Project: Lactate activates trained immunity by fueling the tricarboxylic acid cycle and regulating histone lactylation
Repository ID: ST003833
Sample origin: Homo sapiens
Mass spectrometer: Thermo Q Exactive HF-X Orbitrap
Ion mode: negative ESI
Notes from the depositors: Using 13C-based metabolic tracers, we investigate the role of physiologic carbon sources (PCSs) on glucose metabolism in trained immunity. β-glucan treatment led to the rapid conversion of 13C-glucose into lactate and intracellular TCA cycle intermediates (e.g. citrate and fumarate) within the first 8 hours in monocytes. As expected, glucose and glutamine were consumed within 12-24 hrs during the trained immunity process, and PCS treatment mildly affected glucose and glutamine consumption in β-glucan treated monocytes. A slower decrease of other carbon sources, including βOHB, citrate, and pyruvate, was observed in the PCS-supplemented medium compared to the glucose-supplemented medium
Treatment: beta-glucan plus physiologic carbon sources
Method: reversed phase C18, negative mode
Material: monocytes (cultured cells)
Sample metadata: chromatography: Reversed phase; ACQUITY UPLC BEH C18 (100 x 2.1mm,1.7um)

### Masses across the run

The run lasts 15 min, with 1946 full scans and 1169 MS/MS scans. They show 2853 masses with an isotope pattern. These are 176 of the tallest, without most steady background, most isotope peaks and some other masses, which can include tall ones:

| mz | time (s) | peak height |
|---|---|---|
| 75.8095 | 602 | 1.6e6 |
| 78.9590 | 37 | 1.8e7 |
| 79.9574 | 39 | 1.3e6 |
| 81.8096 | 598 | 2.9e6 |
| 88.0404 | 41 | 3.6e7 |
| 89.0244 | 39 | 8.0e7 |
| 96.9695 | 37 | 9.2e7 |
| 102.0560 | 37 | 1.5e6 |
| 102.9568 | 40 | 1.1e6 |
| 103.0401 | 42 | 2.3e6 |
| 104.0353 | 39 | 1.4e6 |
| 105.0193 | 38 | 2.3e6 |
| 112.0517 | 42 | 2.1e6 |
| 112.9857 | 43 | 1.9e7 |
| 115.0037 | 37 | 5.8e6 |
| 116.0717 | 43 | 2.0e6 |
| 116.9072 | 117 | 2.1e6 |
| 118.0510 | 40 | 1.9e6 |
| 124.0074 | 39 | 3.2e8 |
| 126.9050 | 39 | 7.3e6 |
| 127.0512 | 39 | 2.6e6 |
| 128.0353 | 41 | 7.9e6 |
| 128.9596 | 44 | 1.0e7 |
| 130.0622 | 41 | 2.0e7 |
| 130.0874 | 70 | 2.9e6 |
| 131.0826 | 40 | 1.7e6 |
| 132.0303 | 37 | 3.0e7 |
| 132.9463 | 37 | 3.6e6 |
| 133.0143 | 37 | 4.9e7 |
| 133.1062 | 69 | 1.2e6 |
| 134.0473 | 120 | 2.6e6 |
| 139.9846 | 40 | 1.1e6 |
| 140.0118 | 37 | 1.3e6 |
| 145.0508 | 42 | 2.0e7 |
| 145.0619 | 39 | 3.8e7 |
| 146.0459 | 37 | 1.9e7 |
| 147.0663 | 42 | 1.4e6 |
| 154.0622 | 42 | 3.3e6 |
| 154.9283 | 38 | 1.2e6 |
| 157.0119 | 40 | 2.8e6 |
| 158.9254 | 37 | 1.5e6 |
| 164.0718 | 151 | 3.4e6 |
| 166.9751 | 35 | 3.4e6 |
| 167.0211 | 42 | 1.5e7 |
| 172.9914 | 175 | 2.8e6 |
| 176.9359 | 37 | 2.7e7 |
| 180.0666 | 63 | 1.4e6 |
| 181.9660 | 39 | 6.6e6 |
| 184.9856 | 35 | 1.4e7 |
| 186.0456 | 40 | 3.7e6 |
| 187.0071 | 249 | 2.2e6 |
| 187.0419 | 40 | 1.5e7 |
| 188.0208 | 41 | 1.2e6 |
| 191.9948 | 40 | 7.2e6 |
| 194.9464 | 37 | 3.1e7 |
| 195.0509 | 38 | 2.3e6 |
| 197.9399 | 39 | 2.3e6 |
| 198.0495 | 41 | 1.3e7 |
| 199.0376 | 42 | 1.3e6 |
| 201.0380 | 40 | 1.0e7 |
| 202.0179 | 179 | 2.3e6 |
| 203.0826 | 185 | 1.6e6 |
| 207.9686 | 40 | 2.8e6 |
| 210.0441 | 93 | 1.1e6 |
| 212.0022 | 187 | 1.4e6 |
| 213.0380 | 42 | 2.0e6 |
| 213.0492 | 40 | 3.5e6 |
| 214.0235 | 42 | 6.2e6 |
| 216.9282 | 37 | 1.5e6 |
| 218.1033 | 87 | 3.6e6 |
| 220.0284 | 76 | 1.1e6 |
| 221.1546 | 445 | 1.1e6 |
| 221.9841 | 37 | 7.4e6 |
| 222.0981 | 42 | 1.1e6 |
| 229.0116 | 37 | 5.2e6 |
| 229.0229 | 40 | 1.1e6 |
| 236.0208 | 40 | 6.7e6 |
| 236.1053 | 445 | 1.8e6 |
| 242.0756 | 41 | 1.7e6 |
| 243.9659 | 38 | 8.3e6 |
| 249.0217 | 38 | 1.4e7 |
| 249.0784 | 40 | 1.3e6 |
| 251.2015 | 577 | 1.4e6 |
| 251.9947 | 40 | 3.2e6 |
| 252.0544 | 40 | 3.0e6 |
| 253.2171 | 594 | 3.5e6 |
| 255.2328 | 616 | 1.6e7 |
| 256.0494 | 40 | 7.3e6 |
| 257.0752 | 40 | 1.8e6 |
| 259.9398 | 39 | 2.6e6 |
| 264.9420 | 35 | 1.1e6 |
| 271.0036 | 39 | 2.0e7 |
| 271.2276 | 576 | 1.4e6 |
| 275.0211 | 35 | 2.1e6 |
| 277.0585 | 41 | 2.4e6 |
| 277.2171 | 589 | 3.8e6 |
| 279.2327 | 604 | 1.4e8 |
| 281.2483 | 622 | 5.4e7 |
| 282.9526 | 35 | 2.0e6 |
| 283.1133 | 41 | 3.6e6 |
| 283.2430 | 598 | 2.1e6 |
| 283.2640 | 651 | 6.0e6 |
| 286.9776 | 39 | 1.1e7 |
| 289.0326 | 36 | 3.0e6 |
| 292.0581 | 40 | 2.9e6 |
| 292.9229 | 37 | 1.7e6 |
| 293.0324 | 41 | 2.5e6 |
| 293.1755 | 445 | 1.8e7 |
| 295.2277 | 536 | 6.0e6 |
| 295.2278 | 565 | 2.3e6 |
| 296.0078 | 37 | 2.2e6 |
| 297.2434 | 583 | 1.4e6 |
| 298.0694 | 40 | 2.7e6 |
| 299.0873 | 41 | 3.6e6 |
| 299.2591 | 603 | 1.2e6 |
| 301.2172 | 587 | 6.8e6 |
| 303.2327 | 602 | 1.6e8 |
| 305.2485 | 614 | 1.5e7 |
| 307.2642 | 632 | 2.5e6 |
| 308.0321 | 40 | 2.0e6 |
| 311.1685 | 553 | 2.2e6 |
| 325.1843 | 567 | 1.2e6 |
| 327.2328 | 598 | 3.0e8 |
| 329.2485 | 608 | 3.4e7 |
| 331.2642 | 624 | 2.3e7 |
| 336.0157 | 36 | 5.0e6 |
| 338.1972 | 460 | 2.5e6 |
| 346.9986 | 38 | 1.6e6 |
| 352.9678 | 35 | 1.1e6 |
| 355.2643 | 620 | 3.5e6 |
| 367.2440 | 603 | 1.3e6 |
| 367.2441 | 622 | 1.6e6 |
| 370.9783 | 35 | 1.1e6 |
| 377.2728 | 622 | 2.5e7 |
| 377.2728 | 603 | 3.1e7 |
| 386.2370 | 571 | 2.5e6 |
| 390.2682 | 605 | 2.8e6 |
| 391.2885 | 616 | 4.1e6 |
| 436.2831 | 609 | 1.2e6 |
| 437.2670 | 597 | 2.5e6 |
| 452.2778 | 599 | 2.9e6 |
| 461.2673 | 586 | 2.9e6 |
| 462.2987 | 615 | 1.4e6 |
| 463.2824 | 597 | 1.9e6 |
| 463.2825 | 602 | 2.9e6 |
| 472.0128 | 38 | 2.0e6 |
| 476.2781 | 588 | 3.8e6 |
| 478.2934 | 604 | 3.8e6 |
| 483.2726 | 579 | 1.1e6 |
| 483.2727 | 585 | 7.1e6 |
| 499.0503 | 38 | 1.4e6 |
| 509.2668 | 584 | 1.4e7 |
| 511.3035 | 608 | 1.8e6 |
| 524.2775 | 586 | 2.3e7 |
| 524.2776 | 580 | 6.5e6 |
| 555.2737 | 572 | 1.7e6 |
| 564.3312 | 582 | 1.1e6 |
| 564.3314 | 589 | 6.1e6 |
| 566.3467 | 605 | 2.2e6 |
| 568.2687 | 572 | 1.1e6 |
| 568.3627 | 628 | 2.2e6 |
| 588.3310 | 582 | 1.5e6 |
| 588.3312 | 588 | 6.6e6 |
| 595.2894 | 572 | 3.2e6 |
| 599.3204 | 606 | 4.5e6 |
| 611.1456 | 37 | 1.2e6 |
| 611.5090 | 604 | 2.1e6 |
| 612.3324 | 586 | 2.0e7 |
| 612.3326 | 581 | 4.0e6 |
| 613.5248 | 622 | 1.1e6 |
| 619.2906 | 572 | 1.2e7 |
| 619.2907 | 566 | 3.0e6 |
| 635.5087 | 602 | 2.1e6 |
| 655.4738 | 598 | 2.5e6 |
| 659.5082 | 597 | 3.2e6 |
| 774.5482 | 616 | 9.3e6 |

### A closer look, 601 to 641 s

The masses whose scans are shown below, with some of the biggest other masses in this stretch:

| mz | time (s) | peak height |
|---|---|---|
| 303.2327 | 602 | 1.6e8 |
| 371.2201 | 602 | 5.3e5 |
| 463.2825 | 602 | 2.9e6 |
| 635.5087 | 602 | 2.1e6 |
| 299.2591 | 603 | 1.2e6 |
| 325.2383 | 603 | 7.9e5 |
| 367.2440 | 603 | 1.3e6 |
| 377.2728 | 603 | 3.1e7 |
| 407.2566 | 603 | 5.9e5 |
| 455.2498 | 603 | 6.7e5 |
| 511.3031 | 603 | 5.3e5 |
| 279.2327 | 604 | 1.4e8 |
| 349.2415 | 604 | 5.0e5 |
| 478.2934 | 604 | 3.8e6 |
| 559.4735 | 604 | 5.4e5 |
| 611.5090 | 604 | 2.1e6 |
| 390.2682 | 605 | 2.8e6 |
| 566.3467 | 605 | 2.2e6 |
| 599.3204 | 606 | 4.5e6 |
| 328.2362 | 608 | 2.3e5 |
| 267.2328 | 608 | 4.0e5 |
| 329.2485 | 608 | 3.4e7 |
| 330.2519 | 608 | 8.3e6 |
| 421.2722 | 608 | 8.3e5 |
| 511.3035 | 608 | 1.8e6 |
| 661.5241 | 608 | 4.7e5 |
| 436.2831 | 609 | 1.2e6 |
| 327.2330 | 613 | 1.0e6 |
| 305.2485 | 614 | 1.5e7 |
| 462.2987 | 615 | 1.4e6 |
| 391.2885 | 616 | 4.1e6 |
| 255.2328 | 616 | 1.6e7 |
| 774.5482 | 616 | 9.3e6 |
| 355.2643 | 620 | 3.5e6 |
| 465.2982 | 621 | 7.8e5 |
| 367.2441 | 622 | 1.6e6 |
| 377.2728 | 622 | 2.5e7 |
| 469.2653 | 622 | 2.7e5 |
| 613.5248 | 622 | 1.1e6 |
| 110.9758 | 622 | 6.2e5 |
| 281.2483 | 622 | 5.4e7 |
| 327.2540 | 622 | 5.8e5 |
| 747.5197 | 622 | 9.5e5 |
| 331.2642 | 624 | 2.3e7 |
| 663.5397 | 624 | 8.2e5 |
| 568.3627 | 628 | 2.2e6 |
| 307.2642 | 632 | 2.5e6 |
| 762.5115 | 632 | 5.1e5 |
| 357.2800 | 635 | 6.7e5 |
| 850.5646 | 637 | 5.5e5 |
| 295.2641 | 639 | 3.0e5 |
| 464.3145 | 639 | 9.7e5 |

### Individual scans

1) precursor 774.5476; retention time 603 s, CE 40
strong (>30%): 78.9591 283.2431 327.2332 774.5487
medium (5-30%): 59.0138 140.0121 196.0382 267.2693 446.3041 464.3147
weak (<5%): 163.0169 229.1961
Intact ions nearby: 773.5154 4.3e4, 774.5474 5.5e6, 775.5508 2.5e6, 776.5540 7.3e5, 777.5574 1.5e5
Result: Tentatively the lipid PE O-40:7 (C45H78NO7P, [M-H]-).
Peak formulas, by exact mass: 59.0138 C2H3O2-; 78.9591 O3P-; 140.0121 C2H7NO4P-; 196.0382 C5H11NO5P-; 229.1961 C17H25-; 267.2693 C18H35O-; 283.2431 C21H31-; 327.2332 C22H31O2-; 446.3041 C23H45NO5P-; 464.3147 C23H47NO6P-; 774.5487 C45H77NO7P- precursor

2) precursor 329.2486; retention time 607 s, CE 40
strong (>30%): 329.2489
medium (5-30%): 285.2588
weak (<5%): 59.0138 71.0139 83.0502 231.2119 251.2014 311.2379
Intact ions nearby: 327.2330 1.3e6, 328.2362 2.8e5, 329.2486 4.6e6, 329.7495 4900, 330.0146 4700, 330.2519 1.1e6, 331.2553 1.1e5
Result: The ion is C22H33O2-. Likely class: Fatty Acyls.
Peak formulas, by exact mass: 59.0138 C2H3O2-; 71.0139 C3H3O2-; 83.0502 C5H7O-; 231.2119 C17H27- loss of C5H6O2; 251.2014 C16H27O2- loss of C6H6; 285.2588 C21H33- loss of CO2; 311.2379 C22H31O- loss of H2O; 329.2489 C22H33O2- precursor

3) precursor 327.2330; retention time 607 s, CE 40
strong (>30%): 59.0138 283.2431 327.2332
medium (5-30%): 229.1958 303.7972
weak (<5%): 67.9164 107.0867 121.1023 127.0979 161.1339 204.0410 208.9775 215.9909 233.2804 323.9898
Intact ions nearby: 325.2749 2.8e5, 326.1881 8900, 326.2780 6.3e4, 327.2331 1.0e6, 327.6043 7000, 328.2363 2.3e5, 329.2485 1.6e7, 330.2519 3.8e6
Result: [M-H]- of FA 22:6, C22H32O2.
Peak formulas, by exact mass: 59.0138 C2H3O2-; 121.1023 C9H13-; 229.1958 C17H25- loss of C5H6O2; 283.2431 C21H31- loss of CO2; 327.2332 C22H31O2- precursor

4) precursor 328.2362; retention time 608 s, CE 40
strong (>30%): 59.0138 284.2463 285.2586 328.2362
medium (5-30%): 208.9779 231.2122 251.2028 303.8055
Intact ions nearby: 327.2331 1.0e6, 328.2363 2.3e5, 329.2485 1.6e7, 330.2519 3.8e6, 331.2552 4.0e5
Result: The ion is C22H31O2-. The selected precursor is its M+1 isotope peak.

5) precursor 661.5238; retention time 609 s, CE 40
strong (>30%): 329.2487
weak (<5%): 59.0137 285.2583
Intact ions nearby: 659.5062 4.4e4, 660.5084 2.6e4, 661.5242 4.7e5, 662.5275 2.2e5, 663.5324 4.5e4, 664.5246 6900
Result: Formula: undetermined. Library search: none.

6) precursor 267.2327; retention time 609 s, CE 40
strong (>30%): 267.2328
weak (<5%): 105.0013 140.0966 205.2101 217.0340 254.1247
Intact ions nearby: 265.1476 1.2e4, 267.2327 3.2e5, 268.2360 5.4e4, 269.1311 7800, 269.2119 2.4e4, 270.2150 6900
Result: Ion formula probably C17H31O2-.

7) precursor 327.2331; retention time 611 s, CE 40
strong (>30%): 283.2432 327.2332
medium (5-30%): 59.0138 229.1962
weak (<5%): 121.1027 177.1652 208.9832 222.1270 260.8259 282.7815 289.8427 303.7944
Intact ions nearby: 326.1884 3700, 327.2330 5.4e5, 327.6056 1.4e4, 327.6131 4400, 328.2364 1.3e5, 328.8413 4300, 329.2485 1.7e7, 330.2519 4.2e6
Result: [M-H]- of FA 22:6, C22H32O2.
Peak formulas, by exact mass: 59.0138 C2H3O2-; 121.1027 C9H13-; 177.1652 C13H21-; 229.1962 C17H25- loss of C5H6O2; 283.2432 C21H31- loss of CO2; 327.2332 C22H31O2- precursor

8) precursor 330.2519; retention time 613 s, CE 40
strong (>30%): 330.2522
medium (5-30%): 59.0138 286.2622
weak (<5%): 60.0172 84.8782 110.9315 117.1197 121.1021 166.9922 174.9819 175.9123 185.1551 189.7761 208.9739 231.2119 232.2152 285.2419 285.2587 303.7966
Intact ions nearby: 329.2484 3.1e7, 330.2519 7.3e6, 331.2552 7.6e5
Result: The ion is C22H33O2-. The selected precursor is its M+1 isotope peak.

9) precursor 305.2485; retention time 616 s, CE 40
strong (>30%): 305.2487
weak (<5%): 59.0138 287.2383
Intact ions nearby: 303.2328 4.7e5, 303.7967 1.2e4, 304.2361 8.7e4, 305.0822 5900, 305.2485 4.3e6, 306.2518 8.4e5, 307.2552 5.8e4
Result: C20H33O2-; most likely C20H34O2 as [M-H]-. No structure assigned.
Peak formulas, by exact mass: 59.0138 C2H3O2-; 287.2383 C20H31O- loss of H2O; 305.2487 C20H33O2- precursor

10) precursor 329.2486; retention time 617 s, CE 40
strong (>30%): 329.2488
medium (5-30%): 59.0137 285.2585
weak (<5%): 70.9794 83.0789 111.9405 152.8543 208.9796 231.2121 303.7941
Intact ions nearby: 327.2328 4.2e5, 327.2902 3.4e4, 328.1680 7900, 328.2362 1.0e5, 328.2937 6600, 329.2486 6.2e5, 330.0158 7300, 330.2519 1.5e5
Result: C22H33O2-; most likely C22H34O2 as [M-H]-. No structure assigned. Likely class: Fatty Acyls.
Peak formulas, by exact mass: 59.0137 C2H3O2-; 231.2121 C17H27- loss of C5H6O2; 285.2585 C21H33- loss of CO2; 329.2488 C22H33O2- precursor

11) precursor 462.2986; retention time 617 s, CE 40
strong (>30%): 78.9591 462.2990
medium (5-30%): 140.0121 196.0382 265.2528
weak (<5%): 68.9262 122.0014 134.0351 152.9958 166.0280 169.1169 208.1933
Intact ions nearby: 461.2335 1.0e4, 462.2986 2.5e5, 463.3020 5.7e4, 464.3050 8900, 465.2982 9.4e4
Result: C23H45NO6P-; most likely C23H46NO6P as [M-H]-. No structure assigned. Likely class: Glycerophospholipids.
Peak formulas, by exact mass: 78.9591 O3P-; 122.0014 C2H5NO3P-; 140.0121 C2H7NO4P-; 196.0382 C5H11NO5P-; 265.2528 C18H33O-; 462.2990 C23H45NO6P- precursor

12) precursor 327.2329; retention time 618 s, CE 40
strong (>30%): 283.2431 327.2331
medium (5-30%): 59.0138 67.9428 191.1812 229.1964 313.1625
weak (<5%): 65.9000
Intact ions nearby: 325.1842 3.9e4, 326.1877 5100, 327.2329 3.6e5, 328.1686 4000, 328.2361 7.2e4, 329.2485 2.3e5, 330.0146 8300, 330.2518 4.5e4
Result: The ion is C22H31O2-. Likely class: Fatty Acyls. May be an in-source fragment.
Peak formulas, by exact mass: 59.0138 C2H3O2-; 191.1812 C14H23-; 229.1964 C17H25- loss of C5H6O2; 283.2431 C21H31- loss of CO2; 327.2331 C22H31O2- precursor

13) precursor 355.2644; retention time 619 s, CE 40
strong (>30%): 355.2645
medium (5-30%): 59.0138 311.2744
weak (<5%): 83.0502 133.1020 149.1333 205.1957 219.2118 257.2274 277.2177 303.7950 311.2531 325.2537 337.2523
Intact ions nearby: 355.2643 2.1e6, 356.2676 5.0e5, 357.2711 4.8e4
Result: Tentatively the lipid FA 24:6 (C24H36O2, [M-H]-).
Peak formulas, by exact mass: 59.0138 C2H3O2-; 83.0502 C5H7O-; 205.1957 C15H25-; 257.2274 C19H29- loss of C5H6O2; 277.2177 C18H29O2- loss of C6H6; 311.2744 C23H35- loss of CO2; 337.2523 C24H33O- loss of H2O; 355.2645 C24H35O2- precursor

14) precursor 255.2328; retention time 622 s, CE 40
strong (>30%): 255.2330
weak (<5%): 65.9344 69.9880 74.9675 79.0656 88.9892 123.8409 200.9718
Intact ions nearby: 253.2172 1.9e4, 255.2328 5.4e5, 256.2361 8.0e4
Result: Ion formula probably C16H31O2-. May be an in-source fragment.

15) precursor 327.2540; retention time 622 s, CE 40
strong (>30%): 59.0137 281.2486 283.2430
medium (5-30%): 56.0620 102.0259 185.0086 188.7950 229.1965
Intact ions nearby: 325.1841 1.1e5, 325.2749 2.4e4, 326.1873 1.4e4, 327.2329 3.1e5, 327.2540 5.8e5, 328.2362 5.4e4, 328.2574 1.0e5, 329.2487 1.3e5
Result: The ion is C19H35O4-. This ion alone may not settle the call.

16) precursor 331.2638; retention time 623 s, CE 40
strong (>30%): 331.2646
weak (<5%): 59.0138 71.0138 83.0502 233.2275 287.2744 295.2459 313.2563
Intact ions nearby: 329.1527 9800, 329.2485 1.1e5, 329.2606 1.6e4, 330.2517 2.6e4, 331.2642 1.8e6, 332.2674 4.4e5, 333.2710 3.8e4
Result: Tentatively the lipid FA 22:4 (C22H36O2, [M-H]-).
Peak formulas, by exact mass: 59.0138 C2H3O2-; 71.0138 C3H3O2-; 83.0502 C5H7O-; 233.2275 C17H29- loss of C5H6O2; 287.2744 C21H35- loss of CO2; 331.2646 C22H35O2- precursor

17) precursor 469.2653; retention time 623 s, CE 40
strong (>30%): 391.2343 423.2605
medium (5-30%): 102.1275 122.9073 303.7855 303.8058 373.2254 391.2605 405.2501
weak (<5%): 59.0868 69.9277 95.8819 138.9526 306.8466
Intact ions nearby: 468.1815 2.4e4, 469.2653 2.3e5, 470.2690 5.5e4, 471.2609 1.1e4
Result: Precursor loses CH2O2 to 423.2605, CH2O2 + H2O to 405.2501. Candidate ion formulas, none certain: C22H37N4O7- 0.11. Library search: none.

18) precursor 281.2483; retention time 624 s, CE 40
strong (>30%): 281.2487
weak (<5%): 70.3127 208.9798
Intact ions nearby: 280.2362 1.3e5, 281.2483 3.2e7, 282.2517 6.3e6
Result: Ion formula probably C18H33O2-. A better scan would help confirm this.

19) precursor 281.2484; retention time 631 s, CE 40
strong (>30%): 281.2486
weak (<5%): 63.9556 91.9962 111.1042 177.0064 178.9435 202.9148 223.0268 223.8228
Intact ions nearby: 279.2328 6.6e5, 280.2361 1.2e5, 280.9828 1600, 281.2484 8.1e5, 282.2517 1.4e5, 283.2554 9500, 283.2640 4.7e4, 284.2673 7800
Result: Ion formula probably C18H33O2-. May be an in-source fragment.

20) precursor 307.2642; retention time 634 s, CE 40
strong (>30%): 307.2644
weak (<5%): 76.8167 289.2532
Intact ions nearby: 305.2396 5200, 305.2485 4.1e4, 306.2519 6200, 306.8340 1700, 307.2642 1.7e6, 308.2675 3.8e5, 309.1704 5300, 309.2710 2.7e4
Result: Ion formula probably C20H35O2-. A better scan would help confirm this.

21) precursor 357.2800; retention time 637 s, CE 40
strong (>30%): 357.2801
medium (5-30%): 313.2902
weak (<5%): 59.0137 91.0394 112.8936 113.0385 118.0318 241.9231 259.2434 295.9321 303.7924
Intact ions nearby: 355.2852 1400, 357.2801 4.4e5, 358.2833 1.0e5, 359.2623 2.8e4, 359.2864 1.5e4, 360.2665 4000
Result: Tentatively the lipid FA 24:5 (C24H38O2, [M-H]-). A better scan would help confirm this.
Peak formulas, by exact mass: 59.0137 C2H3O2-; 259.2434 C19H31- loss of C5H6O2; 313.2902 C23H37- loss of CO2; 357.2801 C24H37O2- precursor

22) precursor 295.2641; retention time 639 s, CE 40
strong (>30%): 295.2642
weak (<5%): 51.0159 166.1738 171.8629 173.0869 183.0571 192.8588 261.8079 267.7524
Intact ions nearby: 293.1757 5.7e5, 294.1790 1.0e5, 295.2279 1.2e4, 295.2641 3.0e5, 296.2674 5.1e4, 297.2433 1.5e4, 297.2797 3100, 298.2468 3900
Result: Ion formula probably C19H35O2-.

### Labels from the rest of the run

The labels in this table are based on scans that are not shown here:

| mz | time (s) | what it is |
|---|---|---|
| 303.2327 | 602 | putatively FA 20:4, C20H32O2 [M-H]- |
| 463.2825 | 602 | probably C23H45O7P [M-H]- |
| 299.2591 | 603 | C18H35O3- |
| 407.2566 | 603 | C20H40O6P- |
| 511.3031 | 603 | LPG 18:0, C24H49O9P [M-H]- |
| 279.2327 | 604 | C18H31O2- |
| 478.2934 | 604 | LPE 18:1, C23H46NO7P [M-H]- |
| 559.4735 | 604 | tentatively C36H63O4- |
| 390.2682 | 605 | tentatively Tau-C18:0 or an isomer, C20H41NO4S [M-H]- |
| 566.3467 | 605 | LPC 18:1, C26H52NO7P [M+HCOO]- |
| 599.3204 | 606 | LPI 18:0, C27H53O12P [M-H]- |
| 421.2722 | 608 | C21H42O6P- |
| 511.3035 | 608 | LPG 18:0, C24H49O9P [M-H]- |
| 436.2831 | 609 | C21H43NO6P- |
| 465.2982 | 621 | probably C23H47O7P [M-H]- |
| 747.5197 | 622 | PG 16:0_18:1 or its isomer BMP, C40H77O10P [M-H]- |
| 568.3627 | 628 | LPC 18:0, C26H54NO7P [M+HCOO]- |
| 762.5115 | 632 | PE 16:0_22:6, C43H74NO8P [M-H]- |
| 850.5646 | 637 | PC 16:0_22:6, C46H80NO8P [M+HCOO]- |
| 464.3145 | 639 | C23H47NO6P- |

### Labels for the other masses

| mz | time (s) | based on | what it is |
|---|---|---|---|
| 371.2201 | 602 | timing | probably [M-H+HCOONa]- of the molecule that gives 303.2327 (putatively FA 20:4) |
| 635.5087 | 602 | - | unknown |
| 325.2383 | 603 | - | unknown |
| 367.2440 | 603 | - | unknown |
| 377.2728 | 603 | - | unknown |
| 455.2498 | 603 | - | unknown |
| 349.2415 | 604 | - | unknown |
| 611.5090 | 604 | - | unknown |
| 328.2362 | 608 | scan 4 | perhaps an isotope peak of C22H31O2- |
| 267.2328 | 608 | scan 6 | tentatively C17H31O2- |
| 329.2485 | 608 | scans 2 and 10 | probably C22H34O2 [M-H]- |
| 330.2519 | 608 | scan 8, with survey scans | probably an isotope peak of 329.2485 |
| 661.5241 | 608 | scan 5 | unknown |
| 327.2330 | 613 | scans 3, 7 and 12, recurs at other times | FA 22:6, C22H32O2 [M-H]- (perhaps background, or a peak's tail) |
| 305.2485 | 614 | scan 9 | probably C20H34O2 [M-H]- |
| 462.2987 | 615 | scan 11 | probably C23H46NO6P [M-H]- |
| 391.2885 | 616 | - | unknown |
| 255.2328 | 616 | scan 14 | tentatively C16H31O2- |
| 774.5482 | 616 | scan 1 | tentatively PE O-40:7, C45H78NO7P [M-H]- |
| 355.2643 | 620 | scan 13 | tentatively FA 24:6, C24H36O2 [M-H]- |
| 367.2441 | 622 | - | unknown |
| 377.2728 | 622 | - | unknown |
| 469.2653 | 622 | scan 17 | unknown |
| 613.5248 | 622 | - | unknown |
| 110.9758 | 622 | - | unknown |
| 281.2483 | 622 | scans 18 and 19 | tentatively C18H33O2- |
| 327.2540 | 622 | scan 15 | probably C19H35O4- |
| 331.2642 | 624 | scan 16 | tentatively FA 22:4, C22H36O2 [M-H]- |
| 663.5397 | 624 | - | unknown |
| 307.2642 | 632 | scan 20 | tentatively C20H35O2- |
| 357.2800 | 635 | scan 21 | tentatively FA 24:5, C24H38O2 [M-H]- |
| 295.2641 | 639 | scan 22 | tentatively C19H35O2- |

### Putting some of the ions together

- At 602 s, 2 masses probably come from one molecule, putatively FA 20:4 (C20H32O2): 303.2327 [M-H]- and 371.2201 [M-H+HCOONa]-.